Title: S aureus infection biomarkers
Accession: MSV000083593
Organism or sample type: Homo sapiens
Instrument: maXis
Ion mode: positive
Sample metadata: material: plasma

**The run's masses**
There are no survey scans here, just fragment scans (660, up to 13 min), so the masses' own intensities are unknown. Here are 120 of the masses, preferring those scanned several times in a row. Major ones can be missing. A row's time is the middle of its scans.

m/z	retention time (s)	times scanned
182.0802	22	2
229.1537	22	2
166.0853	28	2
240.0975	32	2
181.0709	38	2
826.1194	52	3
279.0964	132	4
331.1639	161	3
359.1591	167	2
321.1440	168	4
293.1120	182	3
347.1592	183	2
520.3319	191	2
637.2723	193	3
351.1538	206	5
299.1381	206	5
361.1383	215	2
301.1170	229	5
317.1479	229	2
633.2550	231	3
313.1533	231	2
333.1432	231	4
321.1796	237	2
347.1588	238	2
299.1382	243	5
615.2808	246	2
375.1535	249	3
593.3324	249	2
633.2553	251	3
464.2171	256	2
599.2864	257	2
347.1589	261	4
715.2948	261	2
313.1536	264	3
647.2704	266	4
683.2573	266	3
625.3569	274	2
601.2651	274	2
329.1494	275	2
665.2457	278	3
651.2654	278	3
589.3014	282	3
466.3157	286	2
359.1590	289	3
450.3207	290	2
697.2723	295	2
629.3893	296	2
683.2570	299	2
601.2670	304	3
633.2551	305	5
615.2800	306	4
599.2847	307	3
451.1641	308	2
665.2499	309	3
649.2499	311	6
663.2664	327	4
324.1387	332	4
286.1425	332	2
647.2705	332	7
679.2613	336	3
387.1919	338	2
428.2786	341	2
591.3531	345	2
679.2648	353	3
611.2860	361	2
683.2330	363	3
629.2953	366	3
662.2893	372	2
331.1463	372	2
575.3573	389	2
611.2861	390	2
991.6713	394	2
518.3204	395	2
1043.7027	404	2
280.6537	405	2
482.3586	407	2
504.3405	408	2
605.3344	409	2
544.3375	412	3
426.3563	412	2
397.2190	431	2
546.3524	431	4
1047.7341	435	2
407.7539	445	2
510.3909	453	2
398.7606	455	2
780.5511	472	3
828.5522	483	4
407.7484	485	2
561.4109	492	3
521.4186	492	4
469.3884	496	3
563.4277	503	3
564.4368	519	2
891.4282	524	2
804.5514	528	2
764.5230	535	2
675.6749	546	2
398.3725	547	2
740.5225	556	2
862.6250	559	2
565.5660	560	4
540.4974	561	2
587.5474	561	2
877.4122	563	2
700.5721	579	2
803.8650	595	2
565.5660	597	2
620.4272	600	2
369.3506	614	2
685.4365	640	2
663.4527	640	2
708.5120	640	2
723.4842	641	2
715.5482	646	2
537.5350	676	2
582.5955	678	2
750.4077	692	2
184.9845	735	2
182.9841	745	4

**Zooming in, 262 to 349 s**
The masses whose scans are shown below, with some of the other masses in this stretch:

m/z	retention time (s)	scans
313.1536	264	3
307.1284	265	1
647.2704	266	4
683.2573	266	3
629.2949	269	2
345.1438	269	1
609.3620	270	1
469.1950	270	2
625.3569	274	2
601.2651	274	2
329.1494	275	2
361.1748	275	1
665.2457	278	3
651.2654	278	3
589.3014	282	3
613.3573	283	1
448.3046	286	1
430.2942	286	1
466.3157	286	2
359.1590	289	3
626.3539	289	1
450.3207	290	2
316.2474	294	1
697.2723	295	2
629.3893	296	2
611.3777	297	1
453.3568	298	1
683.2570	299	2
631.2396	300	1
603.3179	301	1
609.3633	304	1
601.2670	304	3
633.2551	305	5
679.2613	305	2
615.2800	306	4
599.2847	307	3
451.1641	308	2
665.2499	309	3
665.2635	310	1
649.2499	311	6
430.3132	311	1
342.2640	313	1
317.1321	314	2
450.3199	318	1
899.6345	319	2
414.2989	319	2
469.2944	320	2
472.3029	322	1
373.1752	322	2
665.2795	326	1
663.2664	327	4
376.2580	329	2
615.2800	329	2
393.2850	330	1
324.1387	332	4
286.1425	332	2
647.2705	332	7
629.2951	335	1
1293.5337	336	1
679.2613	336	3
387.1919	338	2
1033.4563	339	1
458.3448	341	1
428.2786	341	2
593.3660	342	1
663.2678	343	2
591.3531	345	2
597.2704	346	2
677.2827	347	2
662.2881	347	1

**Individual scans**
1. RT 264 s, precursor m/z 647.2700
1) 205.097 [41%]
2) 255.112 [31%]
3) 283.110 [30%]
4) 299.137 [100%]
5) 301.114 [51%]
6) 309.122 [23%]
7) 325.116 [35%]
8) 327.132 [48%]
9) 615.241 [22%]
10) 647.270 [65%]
Losses from the precursor: CH4O to 615.241.

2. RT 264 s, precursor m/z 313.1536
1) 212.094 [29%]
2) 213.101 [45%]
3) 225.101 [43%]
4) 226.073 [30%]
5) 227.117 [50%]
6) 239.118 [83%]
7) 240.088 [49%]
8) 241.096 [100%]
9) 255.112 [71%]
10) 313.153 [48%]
Ion formula probably C18H21N2O3+.
Assigned peaks:
  313.153 = C18H21N2O3+ precursor
  255.112 = C15H15N2O2+ loss of C3H6O
  241.096 = C14H13N2O2+ loss of C4H8O
  239.118 = C15H15N2O+ loss of C3H6O2
  227.117 = C14H15N2O+ loss of C4H6O2
  225.101 = C14H13N2O+ loss of C4H8O2
  213.101 = C13H13N2O+ loss of C5H8O2

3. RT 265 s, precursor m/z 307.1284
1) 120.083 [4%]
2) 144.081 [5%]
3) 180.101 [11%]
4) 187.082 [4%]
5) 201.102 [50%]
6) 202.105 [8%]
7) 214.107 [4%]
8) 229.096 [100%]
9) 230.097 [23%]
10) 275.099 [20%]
Composition C15H19N2O5+; not identified further.
Assigned peaks:
  275.099 = C14H15N2O4+ loss of CH4O
  229.096 = C13H13N2O2+ loss of C2H6O3
  214.107 = C10H16NO4+ loss of C5H3NO
  201.102 = C12H13N2O+ loss of C3H6O4
  180.101 = C10H14NO2+ loss of C5H5NO3
  144.081 = C10H10N+ loss of C5H9NO5

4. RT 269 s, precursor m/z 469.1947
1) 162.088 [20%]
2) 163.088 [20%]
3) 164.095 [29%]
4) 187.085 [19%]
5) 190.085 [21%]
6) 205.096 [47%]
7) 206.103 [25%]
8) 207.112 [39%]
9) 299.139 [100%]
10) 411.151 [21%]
Ion formula probably C25H29N2O7+.
Assigned peaks:
  411.151 = C22H23N2O6+ loss of C3H6O
  207.112 = C11H15N2O2+
  205.096 = C11H13N2O2+
  190.085 = C11H12NO2+
  187.085 = C11H11N2O+

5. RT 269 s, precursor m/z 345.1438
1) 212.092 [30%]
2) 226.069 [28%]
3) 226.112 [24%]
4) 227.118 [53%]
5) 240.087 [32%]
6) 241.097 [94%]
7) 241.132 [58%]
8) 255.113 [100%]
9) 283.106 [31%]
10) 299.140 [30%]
Ion formula probably C18H21N2O5+.
Assigned peaks:
  299.140 = C17H19N2O3+ loss of CH2O2
  283.106 = C16H15N2O3+ loss of C2H6O2
  255.113 = C15H15N2O2+ loss of C3H6O3
  241.132 = C15H17N2O+ loss of C3H4O4
  241.097 = C14H13N2O2+ loss of C4H8O3
  240.087 = C11H14NO5+ loss of C7H7N
  227.118 = C14H15N2O+ loss of C4H6O4
  226.069 = C10H12NO5+ loss of C8H9N
  212.092 = C10H14NO4+ loss of C8H7NO

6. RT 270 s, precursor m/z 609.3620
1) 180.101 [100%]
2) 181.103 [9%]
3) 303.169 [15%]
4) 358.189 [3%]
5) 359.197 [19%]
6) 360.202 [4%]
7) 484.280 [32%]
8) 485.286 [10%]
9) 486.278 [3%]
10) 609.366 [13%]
Ion formula probably C34H49N4O6+. This scan alone may not settle the call.
Assigned peaks:
  303.169 = C17H23N2O3+
  180.101 = C10H14NO2+
Chance of each structure for C34H48N4O6 [M+H]+:
  CCC1C(=O)NC(C(C)C2=NC(=Cc3[nH]c(CC4NC(=O)C(C)C4CC)c(C)c3CCC(=O)O)C(CCC(=O)O)=C2C)C1C, p=0.10
  not listed, p=0.90

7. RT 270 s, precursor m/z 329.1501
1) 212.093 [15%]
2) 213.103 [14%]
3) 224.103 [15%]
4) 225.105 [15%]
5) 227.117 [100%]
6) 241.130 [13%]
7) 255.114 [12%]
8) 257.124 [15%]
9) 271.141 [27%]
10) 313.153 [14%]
Ion formula probably C18H21N2O4+.
Assigned peaks:
  271.141 = C16H19N2O2+ loss of C2H2O2
  227.117 = C14H15N2O+ loss of C4H6O3

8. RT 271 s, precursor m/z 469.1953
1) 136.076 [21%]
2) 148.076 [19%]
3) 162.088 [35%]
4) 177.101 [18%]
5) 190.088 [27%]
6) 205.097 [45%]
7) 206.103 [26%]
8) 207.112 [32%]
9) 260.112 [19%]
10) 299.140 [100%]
Ion formula probably C25H29N2O7+.
Assigned peaks:
  260.112 = C11H18NO6+
  207.112 = C11H15N2O2+
  206.103 = C8H16NO5+
  205.097 = C11H13N2O2+
  177.101 = C10H13N2O+
  148.076 = C9H10NO+
  136.076 = C8H10NO+

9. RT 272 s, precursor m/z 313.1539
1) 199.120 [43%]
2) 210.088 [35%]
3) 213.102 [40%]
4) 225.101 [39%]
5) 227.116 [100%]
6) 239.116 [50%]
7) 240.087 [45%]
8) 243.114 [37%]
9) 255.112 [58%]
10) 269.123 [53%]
C18H21N2O3+; most likely C18H20N2O3 as [M+H]+. No structure assigned.
Assigned peaks:
  255.112 = C15H15N2O2+ loss of C3H6O
  239.116 = C15H15N2O+ loss of C3H6O2
  227.116 = C14H15N2O+ loss of C4H6O2
  225.101 = C14H13N2O+ loss of C4H8O2
  213.102 = C13H13N2O+ loss of C5H8O2
  199.120 = C13H15N2+ loss of C5H6O3

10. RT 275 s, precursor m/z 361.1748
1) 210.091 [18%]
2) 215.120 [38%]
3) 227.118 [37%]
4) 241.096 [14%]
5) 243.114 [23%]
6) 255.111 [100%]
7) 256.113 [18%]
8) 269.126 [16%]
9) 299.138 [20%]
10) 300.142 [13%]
C19H25N2O5+; most likely C19H24N2O5 as [M+H]+. No structure assigned. This scan alone may not settle the call.
Assigned peaks:
  299.138 = C17H19N2O3+ loss of C2H6O2
  269.126 = C16H17N2O2+ loss of C3H8O3
  255.111 = C15H15N2O2+ loss of C4H10O3
  241.096 = C14H13N2O2+ loss of C5H12O3
  227.118 = C14H15N2O+ loss of C5H10O4
  210.091 = C14H12NO+ loss of C5H13NO4

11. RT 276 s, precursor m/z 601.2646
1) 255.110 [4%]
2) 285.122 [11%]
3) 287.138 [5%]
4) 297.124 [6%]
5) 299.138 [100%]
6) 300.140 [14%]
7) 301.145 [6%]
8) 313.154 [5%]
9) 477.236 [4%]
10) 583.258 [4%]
C33H37N4O7+; most likely C33H36N4O7 as [M+H]+. No structure assigned. Class: Tetrapyrroles and derivatives.
Assigned peaks:
  313.154 = C18H21N2O3+
  299.138 = C17H19N2O3+
  287.138 = C16H19N2O3+
  285.122 = C16H17N2O3+
  255.110 = C15H15N2O2+

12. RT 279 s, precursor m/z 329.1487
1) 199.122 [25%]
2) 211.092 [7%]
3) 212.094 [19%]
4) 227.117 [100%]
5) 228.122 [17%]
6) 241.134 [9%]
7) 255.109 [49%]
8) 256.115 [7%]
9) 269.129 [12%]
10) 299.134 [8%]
C18H21N2O4+; most likely C18H20N2O4 as [M+H]+. No structure assigned.
Assigned peaks:
  269.129 = C16H17N2O2+ loss of C2H4O2
  255.109 = C15H15N2O2+ loss of C3H6O2
  241.134 = C15H17N2O+ loss of C3H4O3
  227.117 = C14H15N2O+ loss of C4H6O3
  199.122 = C13H15N2+ loss of C5H6O4
Chance of each structure for C18H20N2O4 [M+H]+:
  C=CC1=C(C)C(=O)NC1=Cc1[nH]c(C=O)c(CCC(=O)OC)c1C, p=0.18
  C=CC1=C(C)C(=Cc2[nH]c(C=O)c(CCC(=O)OC)c2C)NC1=O, p=0.06
  CCC1=C2CCc3c([nH]c(C=O)c3CCC(=O)OC)C=C2NC1=O, p=0.03
  not listed, p=0.73

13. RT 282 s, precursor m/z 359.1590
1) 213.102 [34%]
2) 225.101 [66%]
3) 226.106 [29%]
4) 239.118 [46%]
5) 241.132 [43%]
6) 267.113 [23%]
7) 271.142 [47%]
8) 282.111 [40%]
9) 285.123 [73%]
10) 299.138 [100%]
C19H23N2O5+; most likely C19H22N2O5 as [M+H]+. No structure assigned.
Assigned peaks:
  299.138 = C17H19N2O3+ loss of C2H4O2
  285.123 = C16H17N2O3+ loss of C3H6O2
  282.111 = C17H16NO3+ loss of C2H7NO2
  271.142 = C16H19N2O2+ loss of C3H4O3
  267.113 = C16H15N2O2+ loss of C3H8O3
  241.132 = C15H17N2O+ loss of C4H6O4
  239.118 = C15H15N2O+ loss of C4H8O4
  225.101 = C14H13N2O+ loss of C5H10O4
  213.102 = C13H13N2O+ loss of C6H10O4

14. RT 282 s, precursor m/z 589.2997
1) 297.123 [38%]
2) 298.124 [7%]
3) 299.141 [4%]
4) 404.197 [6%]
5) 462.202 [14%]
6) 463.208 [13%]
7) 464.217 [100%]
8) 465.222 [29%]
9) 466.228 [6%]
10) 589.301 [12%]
C33H41N4O6+; most likely C33H40N4O6 as [M+H]+. No structure assigned. Class: Tetrapyrroles and derivatives.
Assigned peaks:
  589.301 = C33H41N4O6+ precursor
  466.228 = C26H32N3O5+ loss of C7H9NO
  463.208 = C28H31O6+ loss of C5H10N4
  404.197 = C24H26N3O3+ loss of C9H15NO3
  297.123 = C17H17N2O3+

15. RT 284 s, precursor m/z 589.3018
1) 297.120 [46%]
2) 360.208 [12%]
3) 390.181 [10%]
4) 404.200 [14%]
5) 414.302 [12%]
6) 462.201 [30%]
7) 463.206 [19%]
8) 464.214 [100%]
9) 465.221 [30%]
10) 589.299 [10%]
C33H41N4O6+; most likely C33H40N4O6 as [M+H]+. No structure assigned. Class: Tetrapyrroles and derivatives.
Assigned peaks:
  589.299 = C33H41N4O6+ precursor
  464.214 = C26H30N3O5+ loss of C7H11NO
  463.206 = C28H31O6+ loss of C5H10N4
  390.181 = C23H24N3O3+ loss of C10H17NO3
  360.208 = C23H26N3O+
Chance of each structure for C33H40N4O6 [M+H]+:
  CCC1=C(C)C(C=c2[nH]c(=Cc3[nH]c(CC4NC(=O)C(C)=C4CC)c(C)c3CCC(=O)O)c(CCC(=O)O)c2C)=NC1=O, p=0.47
  not listed, p=0.53

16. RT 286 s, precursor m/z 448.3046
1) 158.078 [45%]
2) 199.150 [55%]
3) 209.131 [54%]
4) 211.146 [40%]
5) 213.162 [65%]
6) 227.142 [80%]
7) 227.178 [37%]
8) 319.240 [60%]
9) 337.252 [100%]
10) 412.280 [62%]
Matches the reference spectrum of glycocholic acid. Formula C26H43NO6, ion [M+H-H2O]+, structure CC(CCC(=O)NCC(=O)O)C1CCC2C3C(O)CC4CC(O)CCC4(C)C3CC(O)C12C. Class: Steroids and steroid derivatives.
Assigned peaks:
  412.280 = C26H38NO3+ loss of 2 H2O
  337.252 = C24H33O+
  319.240 = C24H31+
  227.178 = C17H23+
  227.142 = C16H19O+
  213.162 = C16H21+
  211.146 = C16H19+
  209.131 = C16H17+

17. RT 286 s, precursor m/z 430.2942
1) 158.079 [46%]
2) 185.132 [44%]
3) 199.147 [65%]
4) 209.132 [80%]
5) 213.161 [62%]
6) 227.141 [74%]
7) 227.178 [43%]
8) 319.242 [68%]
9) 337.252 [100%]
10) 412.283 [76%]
Comes out with scan 16, and together they fit one molecule, C26H43NO6, as [M+H-H2O]+ there and [M+H-2H2O]+ here. [M+H-2H2O]+ of glycocholic acid (C26H43NO6); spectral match. CC(CCC(=O)NCC(=O)O)C1CCC2C3C(O)CC4CC(O)CCC4(C)C3CC(O)C12C. Compound class: Lipids and lipid-like molecules / Steroids and steroid derivatives.
Assigned peaks:
  412.283 = C26H38NO3+ loss of H2O
  337.252 = C24H33O+ loss of C2H7NO3
  319.242 = C24H31+
  227.178 = C17H23+
  227.141 = C16H19O+
  213.161 = C16H21+
  209.132 = C16H17+
  199.147 = C15H19+
  185.132 = C14H17+

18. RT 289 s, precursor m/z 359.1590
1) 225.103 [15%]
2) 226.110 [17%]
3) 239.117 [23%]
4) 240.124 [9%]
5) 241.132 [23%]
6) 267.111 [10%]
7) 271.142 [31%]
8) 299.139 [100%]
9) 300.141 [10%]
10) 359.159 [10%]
C19H23N2O5+; most likely C19H22N2O5 as [M+H]+. No structure assigned.
Assigned peaks:
  359.159 = C19H23N2O5+ precursor
  299.139 = C17H19N2O3+ loss of C2H4O2
  271.142 = C16H19N2O2+ loss of C3H4O3
  267.111 = C16H15N2O2+ loss of C3H8O3
  241.132 = C15H17N2O+ loss of C4H6O4
  239.117 = C15H15N2O+ loss of C4H8O4
  225.103 = C14H13N2O+ loss of C5H10O4

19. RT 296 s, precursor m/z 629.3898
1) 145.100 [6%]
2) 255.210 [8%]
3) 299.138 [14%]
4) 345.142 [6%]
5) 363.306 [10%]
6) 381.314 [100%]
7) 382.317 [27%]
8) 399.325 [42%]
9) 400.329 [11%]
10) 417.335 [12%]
C33H57O11+; most likely C33H56O11 as [M+H]+. No structure assigned. Some main peaks are unassigned, so the spectrum may be mixed.

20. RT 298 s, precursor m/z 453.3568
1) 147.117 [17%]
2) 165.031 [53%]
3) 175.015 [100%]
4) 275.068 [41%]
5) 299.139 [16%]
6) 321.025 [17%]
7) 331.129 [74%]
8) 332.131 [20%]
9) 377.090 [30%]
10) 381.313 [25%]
Ion formula probably C27H49O5+. Some main peaks are unassigned, so the spectrum may be mixed.

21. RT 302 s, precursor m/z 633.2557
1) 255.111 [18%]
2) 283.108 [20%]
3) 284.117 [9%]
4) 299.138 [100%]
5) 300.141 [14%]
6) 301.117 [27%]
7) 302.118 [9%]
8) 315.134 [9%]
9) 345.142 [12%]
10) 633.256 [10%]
Ion formula probably C33H37N4O9+. The call may need more than this one scan.
Assigned peaks:
  633.256 = C33H37N4O9+ precursor
  345.142 = C18H21N2O5+
  301.117 = C16H17N2O4+
  299.138 = C17H19N2O3+
  284.117 = C19H14N3+
  255.111 = C15H15N2O2+

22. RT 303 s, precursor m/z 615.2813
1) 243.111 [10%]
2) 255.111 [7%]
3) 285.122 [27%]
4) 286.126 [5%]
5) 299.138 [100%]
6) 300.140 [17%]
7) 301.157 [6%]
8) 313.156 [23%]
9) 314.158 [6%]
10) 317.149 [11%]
Ion formula probably C34H39N4O7+.
Assigned peaks:
  317.149 = C17H21N2O4+
  313.156 = C23H21O+
  301.157 = C22H21O+
  299.138 = C17H19N2O3+
  285.122 = C16H17N2O3+
  255.111 = C15H15N2O2+
  243.111 = C14H15N2O2+

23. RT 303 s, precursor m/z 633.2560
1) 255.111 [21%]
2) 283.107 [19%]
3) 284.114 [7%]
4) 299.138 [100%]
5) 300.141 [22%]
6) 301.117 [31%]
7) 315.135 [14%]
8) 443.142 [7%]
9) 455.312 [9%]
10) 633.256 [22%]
Ion formula probably C33H37N4O9+. The call may need more than this one scan.
Assigned peaks:
  633.256 = C33H37N4O9+ precursor
  443.142 = C22H23N2O8+ loss of C11H14N2O
  315.135 = C22H19O2+
  301.117 = C16H17N2O4+
  299.138 = C17H19N2O3+
  283.107 = C16H15N2O3+
  255.111 = C15H15N2O2+

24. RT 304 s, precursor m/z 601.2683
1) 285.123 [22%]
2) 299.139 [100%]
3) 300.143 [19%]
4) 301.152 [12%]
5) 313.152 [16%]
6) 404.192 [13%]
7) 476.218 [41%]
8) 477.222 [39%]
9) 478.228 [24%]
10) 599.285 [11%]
C33H37N4O7+; most likely C33H36N4O7 as [M+H]+. No structure assigned. Class: Tetrapyrroles and derivatives. This scan alone may not settle the call.
Assigned peaks:
  478.228 = C27H32N3O5+ loss of C6H5NO2
  313.152 = C18H21N2O3+
  299.139 = C17H19N2O3+
  285.123 = C16H17N2O3+
Chance of each structure for C33H36N4O7 [M+H]+:
  C=CC1=C(C)C(=Cc2[nH]c(Cc3[nH]c(C=C4NC(=O)C(C)=C4C=C)c(C)c3CCC(=O)O)c(CCC(=O)O)c2C)[NH+]([O-])C1=O, p=0.04
  C=CC1=C(C)C(=Cc2[nH]c(Cc3[nH]c(C4OC45NC(=O)C(C)=C5C=C)c(C)c3CCC(=O)O)c(CCC(=O)O)c2C)NC1=O, p=0.03
  C=CC1=C(C)C(=Cc2[nH]c(Cc3[nH]c(C=C4NC(=O)C(C)=C4C4CO4)c(C)c3CCC(=O)O)c(CCC(=O)O)c2C)NC1=O (in silico), p=0.03
  not listed, p=0.90

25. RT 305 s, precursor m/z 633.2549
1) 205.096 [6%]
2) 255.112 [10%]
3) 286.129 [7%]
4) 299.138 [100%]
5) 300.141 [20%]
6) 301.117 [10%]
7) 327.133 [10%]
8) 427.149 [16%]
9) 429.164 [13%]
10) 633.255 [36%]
Ion formula probably C33H37N4O9+.
Assigned peaks:
  633.255 = C33H37N4O9+ precursor
  327.133 = C18H19N2O4+
  301.117 = C16H17N2O4+
  299.138 = C17H19N2O3+
  255.112 = C15H15N2O2+
  205.096 = C11H13N2O2+

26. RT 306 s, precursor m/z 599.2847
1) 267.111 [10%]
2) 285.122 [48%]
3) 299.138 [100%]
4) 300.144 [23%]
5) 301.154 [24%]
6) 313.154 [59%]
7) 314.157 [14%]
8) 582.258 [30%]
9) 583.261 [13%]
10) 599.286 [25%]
[M+H]+ of C34H38N4O6; a weak lead is C=CC1=C(C)C(=Cc2[nH]c(Cc3[nH]c(C=C4NC(=O)C(C)=C4C=C)c(C)c3CCC(=O)O)c(CCC(=O)OC)c2C)NC1=O or something close to it. Class: Tetrapyrroles and derivatives.
Assigned peaks:
  599.286 = C34H39N4O6+ precursor
  582.258 = C34H36N3O6+ loss of NH3
  313.154 = C18H21N2O3+
  301.154 = C17H21N2O3+
  299.138 = C17H19N2O3+
  285.122 = C16H17N2O3+
  267.111 = C16H15N2O2+
Chance of each structure for C34H38N4O6 [M+H]+:
  C=CC1=C(C)C(=Cc2[nH]c(Cc3[nH]c(C=C4NC(=O)C(C)=C4C=C)c(C)c3CCC(=O)O)c(CCC(=O)OC)c2C)NC1=O, p=0.10
  C=CC1=C(C)C(=O)NC1=Cc1[nH]c(Cc2[nH]c(C=C3NC(=O)C(C)=C3C=C)c(C)c2CCC(=O)OC)c(CCC(=O)O)c1C, p=0.04
  not listed, p=0.86

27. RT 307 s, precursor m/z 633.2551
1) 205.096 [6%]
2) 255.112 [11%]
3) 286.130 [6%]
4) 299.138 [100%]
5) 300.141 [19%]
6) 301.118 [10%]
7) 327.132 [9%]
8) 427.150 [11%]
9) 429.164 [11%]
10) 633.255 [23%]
Ion formula probably C33H37N4O9+.
Assigned peaks:
  633.255 = C33H37N4O9+ precursor
  327.132 = C18H19N2O4+
  299.138 = C17H19N2O3+
  255.112 = C15H15N2O2+
  205.096 = C11H13N2O2+

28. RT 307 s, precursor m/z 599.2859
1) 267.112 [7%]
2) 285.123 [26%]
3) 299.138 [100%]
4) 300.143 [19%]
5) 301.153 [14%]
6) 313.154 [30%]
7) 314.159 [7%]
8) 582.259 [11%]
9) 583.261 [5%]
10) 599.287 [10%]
[M+H]+ of C34H38N4O6; a weak lead is C=CC1=C(C)C(=Cc2[nH]c(Cc3[nH]c(C=C4NC(=O)C(C)=C4C=C)c(C)c3CCC(=O)O)c(CCC(=O)OC)c2C)NC1=O or something close to it. Class: Tetrapyrroles and derivatives.
Assigned peaks:
  599.287 = C34H39N4O6+ precursor
  582.259 = C34H36N3O6+ loss of NH3
  313.154 = C18H21N2O3+
  301.153 = C17H21N2O3+
  299.138 = C17H19N2O3+
  285.123 = C16H17N2O3+
  267.112 = C16H15N2O2+
Chance of each structure for C34H38N4O6 [M+H]+:
  C=CC1=C(C)C(=Cc2[nH]c(Cc3[nH]c(C=C4NC(=O)C(C)=C4C=C)c(C)c3CCC(=O)O)c(CCC(=O)OC)c2C)NC1=O, p=0.10
  C=CC1=C(C)C(=O)NC1=Cc1[nH]c(Cc2[nH]c(C=C3NC(=O)C(C)=C3C=C)c(C)c2CCC(=O)OC)c(CCC(=O)O)c1C, p=0.04
  not listed, p=0.86

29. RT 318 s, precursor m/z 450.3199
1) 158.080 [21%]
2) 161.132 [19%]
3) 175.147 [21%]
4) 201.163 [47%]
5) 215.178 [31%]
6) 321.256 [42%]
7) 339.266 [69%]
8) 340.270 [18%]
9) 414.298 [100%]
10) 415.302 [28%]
Composition C26H44NO5+; not identified further. Possibly formed in the source.
Assigned peaks:
  414.298 = C26H40NO3+ loss of 2 H2O
  339.266 = C24H35O+
  321.256 = C24H33+
  215.178 = C16H23+
  201.163 = C15H21+
  175.147 = C13H19+
  161.132 = C12H17+
  158.080 = C7H12NO3+

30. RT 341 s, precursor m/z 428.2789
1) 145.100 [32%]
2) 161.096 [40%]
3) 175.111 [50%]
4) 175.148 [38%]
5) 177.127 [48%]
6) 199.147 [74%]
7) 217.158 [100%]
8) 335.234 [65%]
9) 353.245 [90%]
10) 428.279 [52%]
Composition C26H38NO4+; not identified further. Class: Steroids and steroid derivatives.
Assigned peaks:
  428.279 = C26H38NO4+ precursor
  353.245 = C24H33O2+ loss of C2H5NO2
  335.234 = C24H31O+ loss of C2H7NO3
  217.158 = C15H21O+
  199.147 = C15H19+
  177.127 = C12H17O+
  175.148 = C13H19+
  175.111 = C12H15O+
  161.096 = C11H13O+
  145.100 = C11H13+
Chance of each structure:
  CC(CCC(=O)NCC(=O)O)C1CCC2C3C=CC4=CC(=O)CCC4(C)C3CCC12C as [M+H]+ (in silico), p=0.09
  CC(CCC(=O)NCC(=O)O)C1CCC2C3C(O)C(O)C4CC(=O)CCC4(C)C3CCC12C as [M+H-2H2O]+ (in silico), p=0.03
  not listed, p=0.88

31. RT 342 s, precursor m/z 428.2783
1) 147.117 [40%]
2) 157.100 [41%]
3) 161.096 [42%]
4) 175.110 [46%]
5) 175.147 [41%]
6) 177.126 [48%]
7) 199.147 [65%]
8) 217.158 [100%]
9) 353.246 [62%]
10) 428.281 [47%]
Composition C26H38NO4+; not identified further. Class: Steroids and steroid derivatives.
Assigned peaks:
  428.281 = C26H38NO4+ precursor
  353.246 = C24H33O2+ loss of C2H5NO2
  217.158 = C15H21O+
  199.147 = C15H19+
  177.126 = C12H17O+
  175.147 = C13H19+
  175.110 = C12H15O+
  161.096 = C11H13O+
  157.100 = C12H13+
  147.117 = C11H15+
Chance of each structure:
  CC(CCC(=O)NCC(=O)O)C1CCC2C3C=CC4=CC(=O)CCC4(C)C3CCC12C as [M+H]+ (in silico), p=0.09
  CC(CCC(=O)NCC(=O)O)C1CCC2C3C(O)C(O)C4CC(=O)CCC4(C)C3CCC12C as [M+H-2H2O]+ (in silico), p=0.03
  not listed, p=0.88

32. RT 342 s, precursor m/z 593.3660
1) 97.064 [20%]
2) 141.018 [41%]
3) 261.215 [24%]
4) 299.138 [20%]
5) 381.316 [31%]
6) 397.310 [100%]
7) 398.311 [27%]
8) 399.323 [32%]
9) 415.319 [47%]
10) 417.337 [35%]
Ion formula probably C33H53O9+. Class: Steroids and steroid derivatives.
Assigned peaks:
  417.337 = C27H45O3+ loss of C6H8O6
  415.319 = C27H43O3+ loss of C6H10O6
  399.323 = C27H43O2+ loss of C6H10O7
  397.310 = C27H41O2+ loss of C6H12O7
  381.316 = C27H41O+
  141.018 = C6H5O4+
  97.064 = C6H9O+

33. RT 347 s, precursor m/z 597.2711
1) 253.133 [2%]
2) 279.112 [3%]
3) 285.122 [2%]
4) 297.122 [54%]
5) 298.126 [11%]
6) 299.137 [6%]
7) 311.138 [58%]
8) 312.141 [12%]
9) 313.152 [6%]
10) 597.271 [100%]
C34H37N4O6+; most likely C34H36N4O6 as [M+H]+. No structure assigned. Class: Tetrapyrroles and derivatives.
Assigned peaks:
  597.271 = C34H37N4O6+ precursor
  311.138 = C18H19N2O3+
  299.137 = C17H19N2O3+
  297.122 = C17H17N2O3+
  285.122 = C16H17N2O3+
  279.112 = C17H15N2O2+
Chance of each structure for C34H36N4O6 [M+H]+:
  C=CC1=C(C)C(C=c2[nH]c(=Cc3[nH]c(C=C4NC(=O)C(C)=C4C=C)c(C)c3CCC(=O)O)c(CCC(=O)OC)c2C)=NC1=O (in silico), p=0.05
  C=CC1=C(C)C(C=c2[nH]c(=Cc3[nH]c(C=C4NC(=O)C(C)=C4C=C)c(C)c3CCC(=O)OC)c(CCC(=O)O)c2C)=NC1=O (in silico), p=0.05
  not listed, p=0.90

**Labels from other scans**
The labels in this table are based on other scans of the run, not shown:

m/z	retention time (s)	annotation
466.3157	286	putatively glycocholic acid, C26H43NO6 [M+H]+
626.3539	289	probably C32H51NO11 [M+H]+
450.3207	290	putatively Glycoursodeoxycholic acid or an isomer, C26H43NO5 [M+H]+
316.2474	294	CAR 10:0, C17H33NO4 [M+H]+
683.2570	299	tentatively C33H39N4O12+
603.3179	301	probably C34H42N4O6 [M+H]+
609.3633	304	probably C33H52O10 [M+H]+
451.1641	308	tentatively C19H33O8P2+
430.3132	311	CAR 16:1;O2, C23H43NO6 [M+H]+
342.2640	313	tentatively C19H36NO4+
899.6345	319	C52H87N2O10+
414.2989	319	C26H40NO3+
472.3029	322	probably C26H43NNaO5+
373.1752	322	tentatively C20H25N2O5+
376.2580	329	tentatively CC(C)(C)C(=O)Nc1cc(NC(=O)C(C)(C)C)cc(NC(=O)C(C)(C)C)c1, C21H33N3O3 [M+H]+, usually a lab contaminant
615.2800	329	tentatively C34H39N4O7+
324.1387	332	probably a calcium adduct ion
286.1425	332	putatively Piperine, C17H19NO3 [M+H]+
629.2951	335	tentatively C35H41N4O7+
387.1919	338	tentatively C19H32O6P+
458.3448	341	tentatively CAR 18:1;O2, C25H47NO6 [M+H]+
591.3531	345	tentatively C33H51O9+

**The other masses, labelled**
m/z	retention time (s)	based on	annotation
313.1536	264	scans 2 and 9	probably C18H20N2O3 [M+H]+
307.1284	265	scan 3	C15H19N2O5+
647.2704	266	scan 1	unassigned
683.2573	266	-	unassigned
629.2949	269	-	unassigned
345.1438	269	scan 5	tentatively C18H21N2O5+
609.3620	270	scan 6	tentatively C34H49N4O6+
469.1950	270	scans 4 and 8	tentatively C25H29N2O7+
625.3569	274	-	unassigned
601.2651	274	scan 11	probably C33H36N4O7 [M+H]+
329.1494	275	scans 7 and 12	probably C18H20N2O4 [M+H]+
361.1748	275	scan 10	probably C19H24N2O5 [M+H]+
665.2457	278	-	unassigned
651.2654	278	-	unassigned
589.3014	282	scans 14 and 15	probably C33H40N4O6 [M+H]+
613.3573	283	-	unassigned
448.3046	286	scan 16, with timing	probably [M+H-H2O]+ of the molecule that gives 466.3157 (putatively glycocholic acid)
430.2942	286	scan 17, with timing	probably [M+H-2H2O]+ of the molecule that gives 466.3157 (putatively glycocholic acid)
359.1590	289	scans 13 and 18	probably C19H22N2O5 [M+H]+
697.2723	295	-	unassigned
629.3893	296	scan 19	probably C33H56O11 [M+H]+ (the spectrum may be mixed)
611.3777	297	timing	probably [M+H-H2O]+ of the molecule that gives 629.3893 (C33H56O11)
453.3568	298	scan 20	tentatively C27H49O5+ (the spectrum may be mixed)
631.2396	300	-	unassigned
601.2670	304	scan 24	probably C33H36N4O7 [M+H]+
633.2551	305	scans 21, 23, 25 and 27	tentatively C33H37N4O9+
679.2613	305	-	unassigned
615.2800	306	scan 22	tentatively C34H39N4O7+
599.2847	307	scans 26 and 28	tentatively C=CC1=C(C)C(=Cc2[nH]c(Cc3[nH]c(C=C4NC(=O)C(C)=C4C=C)c(C)c3CCC(=O)O)c(CCC(=O)OC)c2C)NC1=O or an isomer, C34H38N4O6 [M+H]+
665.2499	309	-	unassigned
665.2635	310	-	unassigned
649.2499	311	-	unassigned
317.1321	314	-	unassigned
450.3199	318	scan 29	C26H44NO5+
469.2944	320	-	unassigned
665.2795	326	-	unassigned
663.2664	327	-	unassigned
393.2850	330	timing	probably [M+NH4]+ of the molecule that gives 376.2580 (C21H33N3O3), usually a lab contaminant
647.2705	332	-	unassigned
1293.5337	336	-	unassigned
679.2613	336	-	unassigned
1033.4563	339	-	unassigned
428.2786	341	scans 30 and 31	C26H38NO4+
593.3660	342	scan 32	tentatively C33H53O9+
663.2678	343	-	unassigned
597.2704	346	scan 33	probably C34H36N4O6 [M+H]+
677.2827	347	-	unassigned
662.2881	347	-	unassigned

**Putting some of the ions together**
- At 286 s, 3 masses probably come from one molecule, putatively glycocholic acid (C26H43NO6): 466.3157 [M+H]+, 448.3046 [M+H-H2O]+ and 430.2942 [M+H-2H2O]+.
- At 296 s, 2 masses probably come from one molecule, C33H56O11: 629.3893 [M+H]+ and 611.3777 [M+H-H2O]+.
- At 329 s, 2 masses probably come from one molecule, tentatively CC(C)(C)C(=O)Nc1cc(NC(=O)C(C)(C)C)cc(NC(=O)C(C)(C)C)c1 (C21H33N3O3), usually a lab contaminant: 376.2580 [M+H]+ and 393.2850 [M+NH4]+.